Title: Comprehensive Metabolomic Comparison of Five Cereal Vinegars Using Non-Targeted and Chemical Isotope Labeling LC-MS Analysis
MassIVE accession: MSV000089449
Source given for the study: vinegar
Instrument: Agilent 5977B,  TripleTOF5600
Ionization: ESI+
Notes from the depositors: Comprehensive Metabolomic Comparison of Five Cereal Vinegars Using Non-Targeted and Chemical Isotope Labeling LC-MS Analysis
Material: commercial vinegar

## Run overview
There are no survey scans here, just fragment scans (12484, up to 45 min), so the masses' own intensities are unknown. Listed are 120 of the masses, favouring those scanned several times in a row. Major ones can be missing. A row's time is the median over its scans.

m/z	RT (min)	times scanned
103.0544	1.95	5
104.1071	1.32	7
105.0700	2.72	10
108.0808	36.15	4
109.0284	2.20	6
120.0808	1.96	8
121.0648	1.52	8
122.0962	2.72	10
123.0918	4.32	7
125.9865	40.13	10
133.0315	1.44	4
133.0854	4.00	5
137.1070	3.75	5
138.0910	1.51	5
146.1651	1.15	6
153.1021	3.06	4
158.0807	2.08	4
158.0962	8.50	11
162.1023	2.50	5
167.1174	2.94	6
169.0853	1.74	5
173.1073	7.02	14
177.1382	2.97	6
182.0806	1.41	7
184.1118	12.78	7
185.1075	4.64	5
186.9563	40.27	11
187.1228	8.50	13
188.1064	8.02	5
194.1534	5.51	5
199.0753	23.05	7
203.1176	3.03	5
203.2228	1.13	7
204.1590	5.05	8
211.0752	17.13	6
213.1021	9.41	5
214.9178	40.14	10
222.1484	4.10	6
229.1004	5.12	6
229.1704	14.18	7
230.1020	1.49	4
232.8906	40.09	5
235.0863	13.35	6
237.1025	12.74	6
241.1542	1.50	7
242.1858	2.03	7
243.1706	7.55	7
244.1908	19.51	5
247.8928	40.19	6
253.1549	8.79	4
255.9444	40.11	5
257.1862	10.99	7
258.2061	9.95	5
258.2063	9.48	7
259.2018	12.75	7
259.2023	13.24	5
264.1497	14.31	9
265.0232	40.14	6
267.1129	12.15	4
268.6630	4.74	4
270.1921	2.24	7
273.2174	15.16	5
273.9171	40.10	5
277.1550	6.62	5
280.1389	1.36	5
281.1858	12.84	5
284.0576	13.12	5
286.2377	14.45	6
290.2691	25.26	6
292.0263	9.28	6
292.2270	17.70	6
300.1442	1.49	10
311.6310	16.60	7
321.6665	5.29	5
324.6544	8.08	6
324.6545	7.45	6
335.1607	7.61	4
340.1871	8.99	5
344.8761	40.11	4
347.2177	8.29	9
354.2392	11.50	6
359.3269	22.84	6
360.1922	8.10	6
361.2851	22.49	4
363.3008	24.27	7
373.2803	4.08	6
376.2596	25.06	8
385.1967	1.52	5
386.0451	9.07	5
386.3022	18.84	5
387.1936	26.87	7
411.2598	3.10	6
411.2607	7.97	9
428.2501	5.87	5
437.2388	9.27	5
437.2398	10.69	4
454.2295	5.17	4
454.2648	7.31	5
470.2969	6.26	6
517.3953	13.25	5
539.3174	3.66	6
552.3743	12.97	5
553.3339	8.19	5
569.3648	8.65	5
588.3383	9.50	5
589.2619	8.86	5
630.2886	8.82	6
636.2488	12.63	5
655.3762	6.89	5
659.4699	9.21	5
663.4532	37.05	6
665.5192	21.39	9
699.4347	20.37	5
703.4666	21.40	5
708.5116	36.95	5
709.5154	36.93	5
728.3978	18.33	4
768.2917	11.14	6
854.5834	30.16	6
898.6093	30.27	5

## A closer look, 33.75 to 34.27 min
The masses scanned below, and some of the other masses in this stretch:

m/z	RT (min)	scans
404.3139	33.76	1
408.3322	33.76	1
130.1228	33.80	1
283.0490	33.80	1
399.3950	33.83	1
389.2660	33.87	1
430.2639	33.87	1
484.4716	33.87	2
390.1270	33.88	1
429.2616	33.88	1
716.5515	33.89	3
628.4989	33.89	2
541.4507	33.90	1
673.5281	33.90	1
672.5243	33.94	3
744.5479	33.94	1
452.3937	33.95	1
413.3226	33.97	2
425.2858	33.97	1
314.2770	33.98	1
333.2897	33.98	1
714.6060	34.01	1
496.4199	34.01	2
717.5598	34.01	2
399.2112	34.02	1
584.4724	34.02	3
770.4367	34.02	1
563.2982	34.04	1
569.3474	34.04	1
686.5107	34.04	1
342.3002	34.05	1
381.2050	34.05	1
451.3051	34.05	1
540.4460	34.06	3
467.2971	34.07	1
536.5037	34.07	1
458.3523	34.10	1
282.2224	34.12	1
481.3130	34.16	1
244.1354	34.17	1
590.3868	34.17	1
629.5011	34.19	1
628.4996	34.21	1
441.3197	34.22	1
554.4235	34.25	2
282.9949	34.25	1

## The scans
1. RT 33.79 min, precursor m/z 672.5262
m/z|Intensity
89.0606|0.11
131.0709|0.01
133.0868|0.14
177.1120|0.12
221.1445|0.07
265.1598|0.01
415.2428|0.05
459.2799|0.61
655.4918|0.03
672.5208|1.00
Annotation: Tentative composition C34H74NO11+.
Fragment ions: 672.5208 = C34H74NO11+ (precursor); 459.2799 = C20H43O11+; 177.1120 = C8H17O4+; 133.0868 = C6H13O3+; 89.0606 = C4H9O2+

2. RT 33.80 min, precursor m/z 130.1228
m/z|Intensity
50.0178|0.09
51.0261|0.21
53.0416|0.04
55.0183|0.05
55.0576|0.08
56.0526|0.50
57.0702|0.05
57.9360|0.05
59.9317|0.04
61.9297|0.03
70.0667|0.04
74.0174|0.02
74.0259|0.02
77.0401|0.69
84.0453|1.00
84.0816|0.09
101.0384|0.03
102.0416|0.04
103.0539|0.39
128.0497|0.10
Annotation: Tentative composition C7H16NO+. This spectrum alone may not be enough to confirm it. Some main peaks are unassigned, so the spectrum may be mixed.

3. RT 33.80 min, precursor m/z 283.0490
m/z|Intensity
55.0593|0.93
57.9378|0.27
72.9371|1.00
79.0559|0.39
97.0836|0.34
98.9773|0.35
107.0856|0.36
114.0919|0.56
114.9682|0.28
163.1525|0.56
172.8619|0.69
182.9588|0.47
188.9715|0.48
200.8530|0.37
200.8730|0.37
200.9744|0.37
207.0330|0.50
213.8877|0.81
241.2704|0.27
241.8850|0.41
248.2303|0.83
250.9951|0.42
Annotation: By mass alone: 107.0856 C8H11+.

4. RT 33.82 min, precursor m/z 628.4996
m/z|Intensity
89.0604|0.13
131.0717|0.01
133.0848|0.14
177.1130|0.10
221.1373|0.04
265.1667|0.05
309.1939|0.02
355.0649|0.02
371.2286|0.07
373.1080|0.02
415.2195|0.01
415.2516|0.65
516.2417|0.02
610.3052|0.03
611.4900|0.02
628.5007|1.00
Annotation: Likely formula C32H66O10 ([M+NH4]+, ion C32H70NO10+). A better scan would help confirm this.
Structure candidates for C32H66O10 [M+NH4]+, most likely first: CCCCCCCCCCCCCCOCCOCCOCCOCCOCCOCCOCCOCCOCCO (0.31); CCCCCCCCCCCCC(C)OCCOCCOCCOCCOCCOCCOCCOCCOCCO (in silico) (0.03); other (0.66)
Fragment ions: 628.5007 = C32H70NO10+ (precursor); 415.2516 = C18H39O10+; 371.2286 = C16H35O9+; 221.1373 = C10H21O5+; 177.1130 = C8H17O4+; 133.0848 = C6H13O3+; 89.0604 = C4H9O2+

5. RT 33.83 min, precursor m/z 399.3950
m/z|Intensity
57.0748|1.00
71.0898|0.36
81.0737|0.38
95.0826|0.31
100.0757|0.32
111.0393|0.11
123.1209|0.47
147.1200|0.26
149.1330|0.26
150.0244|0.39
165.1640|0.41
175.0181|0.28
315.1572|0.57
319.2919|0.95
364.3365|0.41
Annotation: By mass alone: 165.1640 C12H21+, 149.1330 C11H17+.

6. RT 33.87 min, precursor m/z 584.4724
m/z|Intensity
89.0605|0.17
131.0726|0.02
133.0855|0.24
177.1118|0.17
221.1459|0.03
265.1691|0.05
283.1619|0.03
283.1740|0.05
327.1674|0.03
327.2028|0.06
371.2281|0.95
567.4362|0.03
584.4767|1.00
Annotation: Likely formula C30H62O9 ([M+NH4]+, ion C30H66NO9+).
Structure candidates for C30H62O9 [M+NH4]+, most likely first: CCCCCCCCCCCCCCOCCOCCOCCOCCOCCOCCOCCOCCO (0.43); CCCCCCCCCCCCC(C)OCCOCCOCCOCCOCCOCCOCCOCCO (in silico) (0.05); other (0.52)
Fragment ions: 584.4767 = C30H66NO9+ (precursor); 371.2281 = C16H35O9+; 327.2028 = C14H31O8+; 283.1740 = C12H27O7+; 177.1118 = C8H17O4+; 133.0855 = C6H13O3+; 89.0605 = C4H9O2+

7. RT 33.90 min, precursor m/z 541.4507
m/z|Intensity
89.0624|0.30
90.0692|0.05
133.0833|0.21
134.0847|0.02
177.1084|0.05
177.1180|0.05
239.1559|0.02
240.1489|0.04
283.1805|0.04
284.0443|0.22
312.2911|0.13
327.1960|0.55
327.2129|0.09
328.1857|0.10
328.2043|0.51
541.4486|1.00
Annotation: The ion is C28H62NO8+. What was isolated is the M+1 isotope of that ion.

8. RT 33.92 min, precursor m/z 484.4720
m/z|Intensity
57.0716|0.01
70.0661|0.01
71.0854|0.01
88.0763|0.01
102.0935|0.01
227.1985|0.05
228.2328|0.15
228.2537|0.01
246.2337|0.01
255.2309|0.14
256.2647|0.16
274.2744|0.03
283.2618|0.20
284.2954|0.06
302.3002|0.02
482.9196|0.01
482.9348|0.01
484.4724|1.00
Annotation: Tentative composition C30H62NO3+.
Fragment ions: 484.4724 = C30H62NO3+ (precursor); 284.2954 = C18H38NO+; 283.2618 = C18H35O2+; 274.2744 = C16H36NO2+; 256.2647 = C16H34NO+; 255.2309 = C16H31O2+; 228.2328 = C14H30NO+; 71.0854 = C5H11+

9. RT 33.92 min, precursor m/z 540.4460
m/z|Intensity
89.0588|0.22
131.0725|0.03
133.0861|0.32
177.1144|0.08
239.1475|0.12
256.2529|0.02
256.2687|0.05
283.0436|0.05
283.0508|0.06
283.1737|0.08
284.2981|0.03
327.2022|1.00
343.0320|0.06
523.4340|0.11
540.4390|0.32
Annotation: [M+NH4]+ of C28H58O8; a weak lead is CCCCCCCCCCCCCCOCCOCCOCCOCCOCCOCCOCCO or something close to it.
Fragment ions: 327.2022 = C14H31O8+; 283.1737 = C12H27O7+; 239.1475 = C10H23O6+

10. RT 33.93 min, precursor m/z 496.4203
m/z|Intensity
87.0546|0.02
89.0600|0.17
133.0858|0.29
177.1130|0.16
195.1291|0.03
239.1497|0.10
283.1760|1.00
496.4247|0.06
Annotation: Likely formula C26H54O7 ([M+NH4]+, ion C26H58NO7+).
Fragment ions: 496.4247 = C26H58NO7+ (precursor); 283.1760 = C12H27O7+; 239.1497 = C10H23O6+

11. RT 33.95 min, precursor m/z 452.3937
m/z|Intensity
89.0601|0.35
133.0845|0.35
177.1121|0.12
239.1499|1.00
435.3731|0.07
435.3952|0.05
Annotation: Likely CCCCCCCCCCCCCCOCCOCCOCCOCCOCCO or a close isomer (C24H50O6, [M+NH4]+).
Fragment ions: 239.1499 = C10H23O6+

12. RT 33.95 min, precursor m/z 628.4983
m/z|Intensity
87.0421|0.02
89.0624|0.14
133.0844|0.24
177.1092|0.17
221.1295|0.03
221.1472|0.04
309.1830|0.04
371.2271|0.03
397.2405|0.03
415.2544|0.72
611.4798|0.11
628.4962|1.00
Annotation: [M+NH4]+ of C32H66O10; a weak lead is CCCCCCCCCCCCCCOCCOCCOCCOCCOCCOCCOCCOCCOCCO or something close to it. A better scan would help confirm this.
Fragment ions: 628.4962 = C32H70NO10+ (precursor); 415.2544 = C18H39O10+

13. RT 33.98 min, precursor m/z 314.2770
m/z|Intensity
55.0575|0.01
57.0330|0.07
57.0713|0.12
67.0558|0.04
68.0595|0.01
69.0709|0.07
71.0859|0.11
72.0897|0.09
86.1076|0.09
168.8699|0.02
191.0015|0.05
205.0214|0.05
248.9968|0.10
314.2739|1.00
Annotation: By mass alone: 71.0859 C5H11+, 69.0709 C5H9+, 57.0330 C3H5O+.

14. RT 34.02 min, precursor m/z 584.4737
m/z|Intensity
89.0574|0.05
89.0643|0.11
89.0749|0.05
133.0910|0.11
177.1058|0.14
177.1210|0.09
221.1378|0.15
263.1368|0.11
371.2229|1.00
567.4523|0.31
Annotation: Tentative composition C30H66NO9+. This spectrum alone may not be enough to confirm it.

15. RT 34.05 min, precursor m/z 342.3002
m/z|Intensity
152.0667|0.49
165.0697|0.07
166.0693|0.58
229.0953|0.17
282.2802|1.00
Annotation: The ion is C20H40NO3+.

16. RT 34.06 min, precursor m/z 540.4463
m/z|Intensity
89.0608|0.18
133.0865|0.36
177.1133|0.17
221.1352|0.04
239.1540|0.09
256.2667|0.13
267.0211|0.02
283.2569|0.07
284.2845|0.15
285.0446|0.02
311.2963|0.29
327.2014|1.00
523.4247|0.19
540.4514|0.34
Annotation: Likely formula C28H58O8 ([M+NH4]+, ion C28H62NO8+).
Structure candidates for C28H58O8 [M+NH4]+, most likely first: CCCCCCCCCCCCCCOCCOCCOCCOCCOCCOCCOCCO (0.26); CCCCCCCCCCCCC(C)OCCOCCOCCOCCOCCOCCOCCO (in silico) (0.06); other (0.68)
Fragment ions: 540.4514 = C28H62NO8+ (precursor); 327.2014 = C14H31O8+

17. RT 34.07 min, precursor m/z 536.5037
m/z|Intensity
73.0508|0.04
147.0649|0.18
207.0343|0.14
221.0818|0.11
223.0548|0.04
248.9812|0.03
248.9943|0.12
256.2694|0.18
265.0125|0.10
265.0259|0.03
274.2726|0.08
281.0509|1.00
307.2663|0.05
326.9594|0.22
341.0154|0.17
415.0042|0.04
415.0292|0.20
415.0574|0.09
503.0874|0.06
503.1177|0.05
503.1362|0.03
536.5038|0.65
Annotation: Likely siloxane background ion.

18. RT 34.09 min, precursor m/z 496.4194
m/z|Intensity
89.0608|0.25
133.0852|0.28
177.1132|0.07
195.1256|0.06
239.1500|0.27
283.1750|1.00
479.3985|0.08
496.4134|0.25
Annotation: Likely formula C26H54O7 ([M+NH4]+, ion C26H58NO7+).
Fragment ions: 283.1750 = C12H27O7+; 239.1500 = C10H23O6+

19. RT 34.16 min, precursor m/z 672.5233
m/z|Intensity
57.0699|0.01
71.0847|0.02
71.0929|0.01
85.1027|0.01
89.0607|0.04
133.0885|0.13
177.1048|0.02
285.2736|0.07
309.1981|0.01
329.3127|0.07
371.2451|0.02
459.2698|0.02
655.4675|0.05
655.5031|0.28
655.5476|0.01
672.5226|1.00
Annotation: Tentative composition C34H74NO11+.
Fragment ions: 672.5226 = C34H74NO11+ (precursor); 655.5031 = C34H71O11+; 89.0607 = C4H9O2+; 71.0847 = C5H11+

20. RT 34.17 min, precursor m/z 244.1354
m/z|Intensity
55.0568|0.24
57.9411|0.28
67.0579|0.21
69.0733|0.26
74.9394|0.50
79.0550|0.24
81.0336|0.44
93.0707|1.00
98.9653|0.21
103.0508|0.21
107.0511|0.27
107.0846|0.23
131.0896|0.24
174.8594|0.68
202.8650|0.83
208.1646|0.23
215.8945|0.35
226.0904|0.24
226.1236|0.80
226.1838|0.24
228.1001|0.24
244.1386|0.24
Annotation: By mass alone: 93.0707 C7H9+, 79.0550 C6H7+.

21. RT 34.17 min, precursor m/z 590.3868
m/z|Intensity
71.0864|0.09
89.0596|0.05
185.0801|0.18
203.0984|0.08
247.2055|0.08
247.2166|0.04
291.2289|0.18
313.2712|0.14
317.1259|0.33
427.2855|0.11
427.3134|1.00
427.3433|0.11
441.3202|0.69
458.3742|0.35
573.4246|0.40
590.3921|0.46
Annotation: By mass alone: 89.0596 C4H9O2+, 71.0864 C5H11+.

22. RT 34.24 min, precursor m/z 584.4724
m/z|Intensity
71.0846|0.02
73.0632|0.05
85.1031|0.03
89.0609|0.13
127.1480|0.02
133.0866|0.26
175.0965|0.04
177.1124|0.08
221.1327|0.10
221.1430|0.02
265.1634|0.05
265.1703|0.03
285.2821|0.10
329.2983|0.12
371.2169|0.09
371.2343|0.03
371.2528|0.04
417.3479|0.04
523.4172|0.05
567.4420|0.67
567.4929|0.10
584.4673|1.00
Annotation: By mass alone: 133.0866 C6H13O3+, 89.0609 C4H9O2+.

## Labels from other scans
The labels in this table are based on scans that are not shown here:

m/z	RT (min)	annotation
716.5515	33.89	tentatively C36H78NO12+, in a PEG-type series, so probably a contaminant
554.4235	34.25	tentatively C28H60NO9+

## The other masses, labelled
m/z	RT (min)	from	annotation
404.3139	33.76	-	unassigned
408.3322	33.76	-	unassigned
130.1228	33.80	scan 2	tentatively C7H16NO+ (the spectrum may be mixed)
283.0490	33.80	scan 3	unassigned
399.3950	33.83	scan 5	unassigned
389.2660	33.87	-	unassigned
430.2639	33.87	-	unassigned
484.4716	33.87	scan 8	tentatively C30H62NO3+
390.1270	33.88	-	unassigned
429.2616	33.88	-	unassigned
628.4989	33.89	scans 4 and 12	tentatively CCCCCCCCCCCCCCOCCOCCOCCOCCOCCOCCOCCOCCOCCO or an isomer, C32H66O10 [M+NH4]+, usually a lab contaminant
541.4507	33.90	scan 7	perhaps an isotope peak of C28H62NO8+
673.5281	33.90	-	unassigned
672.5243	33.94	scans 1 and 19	tentatively C34H74NO11+, in a PEG-type series, so probably a contaminant
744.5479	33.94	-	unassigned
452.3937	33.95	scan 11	likely CCCCCCCCCCCCCCOCCOCCOCCOCCOCCO or an isomer, C24H50O6 [M+NH4]+, usually a lab contaminant
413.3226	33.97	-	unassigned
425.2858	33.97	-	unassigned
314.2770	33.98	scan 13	unassigned
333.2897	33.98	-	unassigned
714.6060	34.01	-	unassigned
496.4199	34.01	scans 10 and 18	probably C26H54O7 [M+NH4]+, in a PEG-type series, so probably a contaminant
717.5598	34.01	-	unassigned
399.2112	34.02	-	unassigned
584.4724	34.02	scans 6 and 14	probably C30H62O9 [M+NH4]+, in a PEG-type series, so probably a contaminant
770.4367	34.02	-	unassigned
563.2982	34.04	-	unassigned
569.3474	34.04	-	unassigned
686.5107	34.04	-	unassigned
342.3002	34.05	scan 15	probably C20H40NO3+
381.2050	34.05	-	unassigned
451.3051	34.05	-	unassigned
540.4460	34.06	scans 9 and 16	tentatively CCCCCCCCCCCCCCOCCOCCOCCOCCOCCOCCOCCO or an isomer, C28H58O8 [M+NH4]+, usually a lab contaminant
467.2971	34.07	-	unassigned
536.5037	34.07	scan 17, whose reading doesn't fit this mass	unassigned
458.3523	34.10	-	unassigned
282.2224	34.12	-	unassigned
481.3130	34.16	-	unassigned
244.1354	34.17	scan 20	unassigned
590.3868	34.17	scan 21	unassigned
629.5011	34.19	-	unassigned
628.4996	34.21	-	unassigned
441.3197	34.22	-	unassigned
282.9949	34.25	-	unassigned